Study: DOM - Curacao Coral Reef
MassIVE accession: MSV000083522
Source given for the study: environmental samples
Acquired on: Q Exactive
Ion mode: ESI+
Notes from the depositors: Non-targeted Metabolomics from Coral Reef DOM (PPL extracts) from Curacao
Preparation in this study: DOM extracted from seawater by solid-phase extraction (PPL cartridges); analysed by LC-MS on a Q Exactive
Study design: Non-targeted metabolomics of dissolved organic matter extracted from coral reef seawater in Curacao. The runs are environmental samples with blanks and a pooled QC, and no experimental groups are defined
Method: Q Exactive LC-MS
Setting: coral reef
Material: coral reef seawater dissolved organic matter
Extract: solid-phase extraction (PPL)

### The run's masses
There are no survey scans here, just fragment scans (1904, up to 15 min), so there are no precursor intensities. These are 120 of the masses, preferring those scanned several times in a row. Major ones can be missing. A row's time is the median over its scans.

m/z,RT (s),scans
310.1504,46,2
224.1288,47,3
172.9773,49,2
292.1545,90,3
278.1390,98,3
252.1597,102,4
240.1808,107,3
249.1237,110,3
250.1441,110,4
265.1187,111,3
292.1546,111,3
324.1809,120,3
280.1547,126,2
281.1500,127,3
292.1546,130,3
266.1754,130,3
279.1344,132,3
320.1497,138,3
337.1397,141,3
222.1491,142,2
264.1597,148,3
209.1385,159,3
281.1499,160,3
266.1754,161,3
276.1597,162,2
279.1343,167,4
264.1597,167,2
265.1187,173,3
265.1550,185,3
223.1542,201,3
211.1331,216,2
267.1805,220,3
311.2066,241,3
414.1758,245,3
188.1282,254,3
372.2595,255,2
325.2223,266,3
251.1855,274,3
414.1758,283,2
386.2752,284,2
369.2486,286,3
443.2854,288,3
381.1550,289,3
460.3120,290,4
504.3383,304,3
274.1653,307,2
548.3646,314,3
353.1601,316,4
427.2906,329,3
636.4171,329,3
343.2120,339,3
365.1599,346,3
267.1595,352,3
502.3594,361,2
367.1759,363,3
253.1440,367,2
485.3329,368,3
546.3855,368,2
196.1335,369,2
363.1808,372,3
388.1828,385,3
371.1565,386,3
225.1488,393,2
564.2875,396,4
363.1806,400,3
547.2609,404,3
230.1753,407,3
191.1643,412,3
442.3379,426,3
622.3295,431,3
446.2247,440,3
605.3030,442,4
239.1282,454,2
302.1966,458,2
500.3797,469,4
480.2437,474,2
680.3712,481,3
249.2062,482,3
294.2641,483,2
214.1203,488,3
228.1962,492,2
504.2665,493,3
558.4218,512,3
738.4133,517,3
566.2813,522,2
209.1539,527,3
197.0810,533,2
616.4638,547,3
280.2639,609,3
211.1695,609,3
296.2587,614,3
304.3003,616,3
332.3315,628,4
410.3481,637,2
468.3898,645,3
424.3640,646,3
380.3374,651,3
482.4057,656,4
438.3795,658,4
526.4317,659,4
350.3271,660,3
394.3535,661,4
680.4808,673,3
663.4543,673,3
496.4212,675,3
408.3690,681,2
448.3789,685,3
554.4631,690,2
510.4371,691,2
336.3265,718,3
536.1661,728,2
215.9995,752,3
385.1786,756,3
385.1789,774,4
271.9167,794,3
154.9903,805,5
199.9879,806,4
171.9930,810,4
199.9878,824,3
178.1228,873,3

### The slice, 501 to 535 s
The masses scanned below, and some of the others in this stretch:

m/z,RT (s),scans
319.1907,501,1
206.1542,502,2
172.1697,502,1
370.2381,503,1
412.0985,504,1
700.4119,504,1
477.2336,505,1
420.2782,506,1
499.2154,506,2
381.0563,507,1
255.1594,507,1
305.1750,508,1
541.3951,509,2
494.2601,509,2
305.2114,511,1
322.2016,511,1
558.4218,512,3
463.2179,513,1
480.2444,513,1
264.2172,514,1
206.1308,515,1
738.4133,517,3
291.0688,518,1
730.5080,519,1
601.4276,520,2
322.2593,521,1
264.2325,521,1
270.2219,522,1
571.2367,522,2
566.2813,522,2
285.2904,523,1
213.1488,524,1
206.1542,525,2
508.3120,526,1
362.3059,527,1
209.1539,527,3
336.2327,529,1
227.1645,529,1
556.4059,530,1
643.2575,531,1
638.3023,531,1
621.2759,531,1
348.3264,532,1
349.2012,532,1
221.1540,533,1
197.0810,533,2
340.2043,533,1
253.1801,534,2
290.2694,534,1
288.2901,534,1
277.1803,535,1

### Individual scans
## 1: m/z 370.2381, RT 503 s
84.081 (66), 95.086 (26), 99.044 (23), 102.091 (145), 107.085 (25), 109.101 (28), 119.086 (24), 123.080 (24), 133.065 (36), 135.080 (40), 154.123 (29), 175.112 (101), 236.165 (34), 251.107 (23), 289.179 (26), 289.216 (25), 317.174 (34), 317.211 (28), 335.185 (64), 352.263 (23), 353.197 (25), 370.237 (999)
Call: Best ion formula, uncertain: C23H32NO3+.
Fragment ions: 370.237 C23H32NO3+ (precursor); 317.211 C20H29O3+; 289.216 C19H29O2+; 289.179 C18H25O3+; 236.165 C14H22NO2+; 175.112 C12H15O+; 154.123 C9H16NO+; 135.080 C9H11O+; 133.065 C9H9O+; 123.080 C8H11O+; 119.086 C9H11+; 109.101 C8H13+; 107.085 C8H11+; 102.091 C5H12NO+; 99.044 C5H7O2+; 95.086 C7H11+; 84.081 C5H10N+

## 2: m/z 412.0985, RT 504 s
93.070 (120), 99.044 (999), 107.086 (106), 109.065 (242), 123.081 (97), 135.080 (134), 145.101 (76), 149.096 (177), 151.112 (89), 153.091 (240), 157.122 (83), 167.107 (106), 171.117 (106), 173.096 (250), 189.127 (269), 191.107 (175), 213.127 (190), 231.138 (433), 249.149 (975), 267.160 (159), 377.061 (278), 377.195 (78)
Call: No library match. Formula: undetermined. Neutral losses: H2O + NH3 to 377.061. Low-mass fragments fit 171.117 C13H15+, 167.107 C10H15O2+, 157.122 C9H17O2+, 153.091 C9H13O2+, 151.112 C10H15O+, 149.096 C10H13O+, 145.101 C11H13+, 135.080 C9H11O+, 123.081 C8H11O+, 109.065 C7H9O+, 107.086 C8H11+, 99.044 C5H7O2+, 93.070 C7H9+.

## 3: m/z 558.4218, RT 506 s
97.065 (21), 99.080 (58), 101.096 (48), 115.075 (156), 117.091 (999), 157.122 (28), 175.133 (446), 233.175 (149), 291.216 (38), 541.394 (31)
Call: Tentatively PPG (9), CC(O)COC(C)COC(C)COC(C)COC(C)COC(C)COC(C)COC(C)COC(C)CO (C27H56O10, [M+NH4]+).
Fragment ions: 233.175 C12H25O4+; 175.133 C9H19O3+; 117.091 C6H13O2+; 115.075 C6H11O2+; 101.096 C6H13O+; 99.080 C6H11O+
Possible structures for C27H56O10 [M+NH4]+ (probability): PPG (9), CC(O)COC(C)COC(C)COC(C)COC(C)COC(C)COC(C)COC(C)COC(C)CO, p=67%; other, p=33%

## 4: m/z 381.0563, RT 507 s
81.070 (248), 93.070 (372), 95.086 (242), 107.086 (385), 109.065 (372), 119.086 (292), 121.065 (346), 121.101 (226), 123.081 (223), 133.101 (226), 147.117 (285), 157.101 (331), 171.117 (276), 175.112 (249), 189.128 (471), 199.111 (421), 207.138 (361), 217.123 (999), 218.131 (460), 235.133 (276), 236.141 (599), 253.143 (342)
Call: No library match. Formula: undetermined. Low-mass fragments fit 171.117 C13H15+, 157.101 C12H13+, 147.117 C11H15+, 133.101 C10H13+, 123.081 C8H11O+, 121.101 C9H13+, 121.065 C8H9O+, 119.086 C9H11+, 109.065 C7H9O+, 107.086 C8H11+, 95.086 C7H11+, 93.070 C7H9+, 81.070 C6H9+.

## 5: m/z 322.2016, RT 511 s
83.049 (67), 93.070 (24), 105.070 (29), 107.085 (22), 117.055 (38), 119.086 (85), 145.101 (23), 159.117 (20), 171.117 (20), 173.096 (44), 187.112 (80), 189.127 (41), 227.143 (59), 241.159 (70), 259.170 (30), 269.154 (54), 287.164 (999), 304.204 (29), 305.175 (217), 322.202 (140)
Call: Level 3: related to the [M+NH4]+ ion of Psilostachyin B, C=C1C(=O)OC2C1CCC(C)=C1CCC(=O)OC12C, with +C3H6 (+42.0470 Da). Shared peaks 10, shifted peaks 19. Ion C18H28NO4+, neutral C18H24O4. Treat the relationship as a lead only.
Fragment ions: 322.202 C18H28NO4+ (precursor); 305.175 C18H25O4+; 287.164 C18H23O3+; 269.154 C18H21O2+; 259.170 C17H23O2+; 241.159 C17H21O+; 227.143 C16H19O+; 189.127 C13H17O+; 187.112 C13H15O+; 171.117 C13H15+; 159.117 C12H15+; 145.101 C11H13+; 119.086 C9H11+; 107.085 C8H11+; 105.070 C8H9+; 93.070 C7H9+

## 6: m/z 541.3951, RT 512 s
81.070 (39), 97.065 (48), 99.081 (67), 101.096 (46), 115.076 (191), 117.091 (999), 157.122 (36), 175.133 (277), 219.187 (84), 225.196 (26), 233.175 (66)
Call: Elutes with scan 3, and together they fit one molecule, C27H56O10, as [M+NH4]+ there and [M+H]+ here. Tentatively PPG (9), CC(O)COC(C)COC(C)COC(C)COC(C)COC(C)COC(C)COC(C)COC(C)CO (C27H56O10, [M+H]+). Likely class: Organooxygen compounds.
Fragment ions: 233.175 C12H25O4+; 175.133 C9H19O3+; 117.091 C6H13O2+; 115.076 C6H11O2+; 101.096 C6H13O+; 99.081 C6H11O+; 97.065 C6H9O+
Possible structures for C27H56O10 [M+H]+ (probability): PPG (9), CC(O)COC(C)COC(C)COC(C)COC(C)COC(C)COC(C)COC(C)COC(C)CO, p=67%; other, p=33%

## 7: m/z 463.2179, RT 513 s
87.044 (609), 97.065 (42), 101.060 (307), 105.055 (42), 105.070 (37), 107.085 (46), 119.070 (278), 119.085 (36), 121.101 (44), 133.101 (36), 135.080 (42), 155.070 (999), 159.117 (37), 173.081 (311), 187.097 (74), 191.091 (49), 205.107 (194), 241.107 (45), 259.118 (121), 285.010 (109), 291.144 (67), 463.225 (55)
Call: Likely formula C21H34O11 ([M+H]+, ion C21H35O11+). Likely class: Carboxylic acids and derivatives.
Fragment ions: 291.144 C13H23O7+; 259.118 C12H19O6+; 241.107 C12H17O5+; 205.107 C9H17O5+; 191.091 C8H15O5+; 187.097 C9H15O4+; 173.081 C8H13O4+; 155.070 C8H11O3+; 135.080 C9H11O+; 121.101 C9H13+; 119.070 C5H11O3+; 107.085 C8H11+; 105.055 C4H9O3+; 101.060 C5H9O2+; 97.065 C6H9O+; 87.044 C4H7O2+

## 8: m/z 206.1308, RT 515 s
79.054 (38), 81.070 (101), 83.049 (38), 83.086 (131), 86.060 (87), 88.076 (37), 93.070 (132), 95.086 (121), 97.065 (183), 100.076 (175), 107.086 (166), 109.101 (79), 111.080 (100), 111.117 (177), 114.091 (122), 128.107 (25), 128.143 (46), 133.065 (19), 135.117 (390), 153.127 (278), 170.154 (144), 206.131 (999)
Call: Best ion formula, uncertain: C10H21ClNO+.
Fragment ions: 206.131 C10H21ClNO+ (precursor); 170.154 C10H20NO+; 128.143 C8H18N+; 128.107 C7H14NO+; 114.091 C6H12NO+; 111.117 C8H15+; 111.080 C7H11O+; 109.101 C8H13+; 107.086 C8H11+; 100.076 C5H10NO+; 97.065 C6H9O+; 95.086 C7H11+; 93.070 C7H9+; 88.076 C4H10NO+; 86.060 C4H8NO+; 83.086 C6H11+; 83.049 C5H7O+; 81.070 C6H9+; 79.054 C6H7+

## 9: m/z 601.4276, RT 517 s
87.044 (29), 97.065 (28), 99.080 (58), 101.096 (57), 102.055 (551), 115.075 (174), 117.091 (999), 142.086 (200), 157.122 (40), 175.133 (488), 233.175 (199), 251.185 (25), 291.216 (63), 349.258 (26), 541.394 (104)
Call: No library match. Formula: undetermined. Low-mass fragments fit 142.086 C7H12NO2+, 117.091 C6H13O2+, 115.075 C6H11O2+, 102.055 C4H8NO2+, 101.096 C6H13O+, 99.080 C6H11O+.

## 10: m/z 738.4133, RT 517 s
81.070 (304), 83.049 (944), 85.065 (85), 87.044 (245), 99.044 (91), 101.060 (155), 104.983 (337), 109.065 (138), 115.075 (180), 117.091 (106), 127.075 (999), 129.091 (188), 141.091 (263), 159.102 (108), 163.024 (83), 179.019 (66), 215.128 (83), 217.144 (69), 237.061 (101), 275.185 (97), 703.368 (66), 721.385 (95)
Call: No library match. Formula: undetermined. Low-mass fragments fit 159.102 C8H15O3+, 141.091 C8H13O2+, 129.091 C7H13O2+, 127.075 C7H11O2+, 117.091 C6H13O2+, 115.075 C6H11O2+, 109.065 C7H9O+, 101.060 C5H9O2+, 99.044 C5H7O2+, 87.044 C4H7O2+, 85.065 C5H9O+, 83.049 C5H7O+, 81.070 C6H9+.

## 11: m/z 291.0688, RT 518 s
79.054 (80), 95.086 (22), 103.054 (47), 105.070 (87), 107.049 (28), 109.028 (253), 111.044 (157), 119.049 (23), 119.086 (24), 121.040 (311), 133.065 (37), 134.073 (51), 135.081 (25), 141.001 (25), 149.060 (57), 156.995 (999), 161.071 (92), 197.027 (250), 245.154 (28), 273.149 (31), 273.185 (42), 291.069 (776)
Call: Tentatively 4-((4-(Allyloxy)phenyl)sulfonyl)phenol, C=CCOc1ccc(S(=O)(=O)c2ccc(O)cc2)cc1 or a related isomer (C15H14O4S, [M+H]+).
Fragment ions: 291.069 C15H15O4S+ (precursor); 197.027 C9H9O3S+; 156.995 C6H5O3S+; 149.060 C9H9O2+; 111.044 C6H7O2+; 109.028 C6H5O2+; 105.070 C8H9+; 103.054 C8H7+; 79.054 C6H7+
Possible structures for C15H14O4S [M+H]+ (probability): 4-((4-(Allyloxy)phenyl)sulfonyl)phenol, C=CCOc1ccc(S(=O)(=O)c2ccc(O)cc2)cc1, p=18%; 4-(4-hydroxyphenyl)sulfonyl-2-prop-2-enylphenol, C=CCc1cc(S(=O)(=O)c2ccc(O)cc2)ccc1O, p=10%; other, p=72%

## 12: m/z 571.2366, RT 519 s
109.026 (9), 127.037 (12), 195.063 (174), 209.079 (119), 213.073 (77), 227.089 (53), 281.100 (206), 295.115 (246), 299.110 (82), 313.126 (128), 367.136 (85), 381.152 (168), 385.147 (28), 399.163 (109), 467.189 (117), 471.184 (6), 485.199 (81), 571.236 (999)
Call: Likely formula C25H40O13 ([M+Na]+, ion C25H40NaO13+). Likely class: Carboxylic acids and derivatives.
Fragment ions: 571.236 C25H40NaO13+ (precursor); 485.199 C21H34NaO11+; 467.189 C21H32NaO10+; 399.163 C17H28NaO9+; 385.147 C16H26NaO9+; 381.152 C17H26NaO8+; 367.136 C16H24NaO8+; 313.126 C13H22NaO7+; 299.110 C12H20NaO7+; 295.115 C13H20NaO6+; 281.100 C12H18NaO6+; 227.089 C9H16NaO5+; 213.073 C8H14NaO5+; 209.079 C9H14NaO4+; 195.063 C8H12NaO4+; 127.037 C4H8NaO3+
Possible structures for C25H40O13 [M+Na]+ (probability): COC(=O)CC(C)OC(=O)CC(C)OC(=O)CC(C)OC(=O)CC(C)OC(=O)CC(C)OC(=O)CC(C)O (in silico), p=8%; CCC(O)C(=O)OC(CC)C(=O)OC(CC)C(=O)OC(CC)C(=O)OC(CC)C(=O)OC(CC)C(=O)OC, p=5%; other, p=87%

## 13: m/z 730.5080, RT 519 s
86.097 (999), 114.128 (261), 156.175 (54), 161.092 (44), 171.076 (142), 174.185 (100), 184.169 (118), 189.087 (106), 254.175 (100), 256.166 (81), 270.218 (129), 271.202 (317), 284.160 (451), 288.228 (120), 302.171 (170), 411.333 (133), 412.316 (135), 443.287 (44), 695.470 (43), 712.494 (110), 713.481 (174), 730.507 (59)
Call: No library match. Formula: undetermined. Neutral losses: NH3 to 713.481. Low-mass fragments fit 174.185 C10H24NO+, 171.076 C7H11N2O3+, 156.175 C10H22N+, 114.128 C7H16N+, 86.097 C5H12N+. Commonly read as 86.097 (leucine or isoleucine immonium), though other structures fit.

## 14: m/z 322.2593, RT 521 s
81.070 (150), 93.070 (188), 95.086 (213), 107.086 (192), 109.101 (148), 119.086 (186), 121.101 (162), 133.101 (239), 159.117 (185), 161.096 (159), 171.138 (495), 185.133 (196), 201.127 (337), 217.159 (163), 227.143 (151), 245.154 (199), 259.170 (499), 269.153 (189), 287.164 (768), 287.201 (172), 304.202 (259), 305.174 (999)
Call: The ion is C16H36NO5+. Much of the strong signal is not assigned to this ion.

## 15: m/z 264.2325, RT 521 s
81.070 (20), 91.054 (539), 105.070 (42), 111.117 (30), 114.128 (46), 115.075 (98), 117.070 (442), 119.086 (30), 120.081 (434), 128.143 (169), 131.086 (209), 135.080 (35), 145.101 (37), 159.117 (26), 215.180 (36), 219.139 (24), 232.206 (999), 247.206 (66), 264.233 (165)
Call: Likely formula C17H29NO ([M+H]+, ion C17H30NO+). Likely class: Benzene and substituted derivatives.
Fragment ions: 264.233 C17H30NO+ (precursor); 247.206 C17H27O+; 232.206 C16H26N+; 131.086 C10H11+; 128.143 C8H18N+; 120.081 C8H10N+; 117.070 C9H9+; 114.128 C7H16N+; 105.070 C8H9+; 91.054 C7H7+

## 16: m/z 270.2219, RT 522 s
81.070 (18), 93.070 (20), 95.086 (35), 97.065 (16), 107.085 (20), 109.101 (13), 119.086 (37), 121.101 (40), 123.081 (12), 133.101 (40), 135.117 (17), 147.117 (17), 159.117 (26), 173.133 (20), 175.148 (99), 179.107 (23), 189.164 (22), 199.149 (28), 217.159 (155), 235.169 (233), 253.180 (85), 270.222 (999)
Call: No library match. Formula: undetermined. Low-mass fragments fit 173.133 C13H17+, 159.117 C12H15+, 147.117 C11H15+, 135.117 C10H15+, 133.101 C10H13+, 121.101 C9H13+, 119.086 C9H11+, 109.101 C8H13+, 107.085 C8H11+, 95.086 C7H11+, 93.070 C7H9+, 81.070 C6H9+.

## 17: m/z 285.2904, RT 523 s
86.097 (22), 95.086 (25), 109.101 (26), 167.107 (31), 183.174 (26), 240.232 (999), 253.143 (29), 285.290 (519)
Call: [M+H]+ of C17H36N2O; probably N-[3-(Dimethylamino)propyl]dodecanamide, CCCCCCCCCCCC(=O)NCCCN(C)C or a near isomer. Likely class: Fatty Acyls.
Fragment ions: 285.290 C17H37N2O+ (precursor); 240.232 C15H30NO+

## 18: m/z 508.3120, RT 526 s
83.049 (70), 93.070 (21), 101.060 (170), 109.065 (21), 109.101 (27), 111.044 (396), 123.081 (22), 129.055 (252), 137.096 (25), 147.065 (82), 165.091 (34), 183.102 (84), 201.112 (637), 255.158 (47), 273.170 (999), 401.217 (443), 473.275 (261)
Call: Likely formula C24H42O10 ([M+NH4]+, ion C24H46NO10+).
Fragment ions: 473.275 C24H41O9+; 273.170 C14H25O5+; 255.158 C14H23O4+; 201.112 C10H17O4+; 183.102 C10H15O3+; 147.065 C6H11O4+; 129.055 C6H9O3+; 111.044 C6H7O2+; 101.060 C5H9O2+; 83.049 C5H7O+
Possible structures for C24H42O10 [M+NH4]+ (probability): O=C(CCCCC(=O)OCCCCOC(=O)CCCCC(=O)OCCCCO)OCCCCO, p=40%; other, p=60%

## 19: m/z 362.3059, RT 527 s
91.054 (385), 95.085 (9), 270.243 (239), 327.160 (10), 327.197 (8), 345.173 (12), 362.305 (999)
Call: The ion is C23H40NO2+.
Fragment ions: 362.305 C23H40NO2+ (precursor); 270.243 C16H32NO2+; 91.054 C7H7+

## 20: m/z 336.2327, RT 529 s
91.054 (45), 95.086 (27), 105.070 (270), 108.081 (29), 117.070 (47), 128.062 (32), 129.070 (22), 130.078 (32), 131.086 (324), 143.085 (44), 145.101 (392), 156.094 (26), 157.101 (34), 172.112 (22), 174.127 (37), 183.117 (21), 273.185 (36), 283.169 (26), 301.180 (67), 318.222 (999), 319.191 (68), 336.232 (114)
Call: Likely formula C23H29NO ([M+H]+, ion C23H30NO+).
Fragment ions: 336.232 C23H30NO+ (precursor); 318.222 C23H28N+; 145.101 C11H13+; 143.085 C11H11+; 131.086 C10H11+; 117.070 C9H9+; 105.070 C8H9+; 91.054 C7H7+

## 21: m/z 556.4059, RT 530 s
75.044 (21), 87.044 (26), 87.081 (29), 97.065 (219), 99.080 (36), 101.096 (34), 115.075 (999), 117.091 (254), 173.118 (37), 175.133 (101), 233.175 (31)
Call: Likely formula C27H54O10 ([M+NH4]+, ion C27H58NO10+).
Fragment ions: 175.133 C9H19O3+; 117.091 C6H13O2+; 115.075 C6H11O2+; 97.065 C6H9O+

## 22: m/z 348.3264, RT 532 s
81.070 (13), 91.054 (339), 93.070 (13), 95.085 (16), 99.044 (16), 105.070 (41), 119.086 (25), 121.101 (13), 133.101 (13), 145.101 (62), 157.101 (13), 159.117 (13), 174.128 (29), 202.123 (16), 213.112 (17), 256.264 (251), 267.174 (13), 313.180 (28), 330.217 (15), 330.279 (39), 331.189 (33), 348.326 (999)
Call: The ion is C23H42NO+. Likely class: Benzene and substituted derivatives.
Fragment ions: 348.326 C23H42NO+ (precursor); 256.264 C16H34NO+; 174.128 C12H16N+; 145.101 C11H13+; 119.086 C9H11+; 105.070 C8H9+; 95.085 C7H11+; 91.054 C7H7+

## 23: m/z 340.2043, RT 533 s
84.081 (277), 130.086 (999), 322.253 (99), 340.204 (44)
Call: Best ion formula, uncertain: C19H31ClNO2+.
Fragment ions: 340.204 C19H31ClNO2+ (precursor); 130.086 C6H12NO2+; 84.081 C5H10N+
Possible structures for C19H30ClNO2 [M+H]+ (probability): Makalika ester, C=C(CC=CC=CCl)CC(OC(=O)C1CCCN1C)C(C)(C)C, p=43%; other, p=57%

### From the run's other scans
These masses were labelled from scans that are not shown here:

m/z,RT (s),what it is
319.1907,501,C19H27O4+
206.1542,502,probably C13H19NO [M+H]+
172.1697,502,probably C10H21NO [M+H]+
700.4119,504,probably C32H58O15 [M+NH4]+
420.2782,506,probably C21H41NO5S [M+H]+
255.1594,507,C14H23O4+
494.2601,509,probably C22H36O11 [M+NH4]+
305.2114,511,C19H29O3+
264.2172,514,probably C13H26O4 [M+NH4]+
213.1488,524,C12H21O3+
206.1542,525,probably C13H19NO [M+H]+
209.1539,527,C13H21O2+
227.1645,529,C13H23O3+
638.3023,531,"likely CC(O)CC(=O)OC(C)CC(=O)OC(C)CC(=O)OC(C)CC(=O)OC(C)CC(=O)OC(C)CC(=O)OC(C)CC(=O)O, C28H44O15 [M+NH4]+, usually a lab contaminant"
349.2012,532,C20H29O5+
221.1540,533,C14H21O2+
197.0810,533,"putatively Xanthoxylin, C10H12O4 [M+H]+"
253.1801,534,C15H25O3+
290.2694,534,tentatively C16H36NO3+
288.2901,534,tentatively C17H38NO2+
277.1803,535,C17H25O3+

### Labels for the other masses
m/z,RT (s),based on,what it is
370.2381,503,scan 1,tentatively C23H32NO3+
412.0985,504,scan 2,unknown
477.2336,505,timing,probably [M+H]+ of the molecule that gives 494.2601 (C22H36O11)
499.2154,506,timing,probably [M+Na]+ of the molecule that gives 494.2601 (C22H36O11)
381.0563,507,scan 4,unknown
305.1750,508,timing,probably [M+H]+ of the molecule that gives 322.2016 (C18H24O4)
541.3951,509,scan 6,"tentatively PPG (9), C27H56O10 [M+H]+, usually a lab contaminant"
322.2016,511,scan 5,probably C18H24O4 [M+NH4]+
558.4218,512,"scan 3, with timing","probably [M+NH4]+ of the molecule that gives 541.3951 (tentatively PPG (9)), usually a lab contaminant"
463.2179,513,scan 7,probably C21H34O11 [M+H]+
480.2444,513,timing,probably [M+NH4]+ of the molecule that gives 463.2179 (C21H34O11)
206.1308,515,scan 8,tentatively C10H21ClNO+
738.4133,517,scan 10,unknown
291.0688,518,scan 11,"tentatively 4-((4-(Allyloxy)phenyl)sulfonyl)phenol or an isomer, C15H14O4S [M+H]+, usually a lab contaminant"
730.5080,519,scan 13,unknown
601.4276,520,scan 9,unknown
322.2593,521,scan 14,probably C16H36NO5+ (the spectrum may be mixed)
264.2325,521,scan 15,probably C17H29NO [M+H]+
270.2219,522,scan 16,unknown
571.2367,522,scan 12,probably C25H40O13 [M+Na]+
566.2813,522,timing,probably [M+NH4]+ of the molecule that gives 571.2367 (C25H40O13)
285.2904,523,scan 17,"likely N-[3-(Dimethylamino)propyl]dodecanamide or an isomer, C17H36N2O [M+H]+, usually a lab contaminant"
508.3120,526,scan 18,probably C24H42O10 [M+NH4]+
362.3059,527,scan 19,C23H40NO2+
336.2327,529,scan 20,probably C23H29NO [M+H]+
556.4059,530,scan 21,probably C27H54O10 [M+NH4]+
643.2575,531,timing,"probably [M+Na]+ of the molecule that gives 638.3023 (C28H44O15), usually a lab contaminant"
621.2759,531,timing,"probably [M+H]+ of the molecule that gives 638.3023 (C28H44O15), usually a lab contaminant"
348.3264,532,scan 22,C23H42NO+
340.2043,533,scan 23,tentatively C19H31ClNO2+

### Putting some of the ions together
- At 509 s, 2 masses probably come from one molecule, tentatively PPG (9) (C27H56O10), usually a lab contaminant: 541.3951 [M+H]+ and 558.4218 [M+NH4]+.
- At 509 s, 3 masses probably come from one molecule, C22H36O11: 494.2601 [M+NH4]+, 477.2336 [M+H]+ and 499.2154 [M+Na]+.
- At 511 s, 2 masses probably come from one molecule, C18H24O4: 322.2016 [M+NH4]+ and 305.1750 [M+H]+.
- At 513 s, 2 masses probably come from one molecule, C21H34O11: 463.2179 [M+H]+ and 480.2444 [M+NH4]+.
- At 522 s, 2 masses probably come from one molecule, C25H40O13: 571.2367 [M+Na]+ and 566.2813 [M+NH4]+.
- At 531 s, 3 masses probably come from one molecule, likely CC(O)CC(=O)OC(C)CC(=O)OC(C)CC(=O)OC(C)CC(=O)OC(C)CC(=O)OC(C)CC(=O)OC(C)CC(=O)O (C28H44O15), usually a lab contaminant: 638.3023 [M+NH4]+, 621.2759 [M+H]+ and 643.2575 [M+Na]+.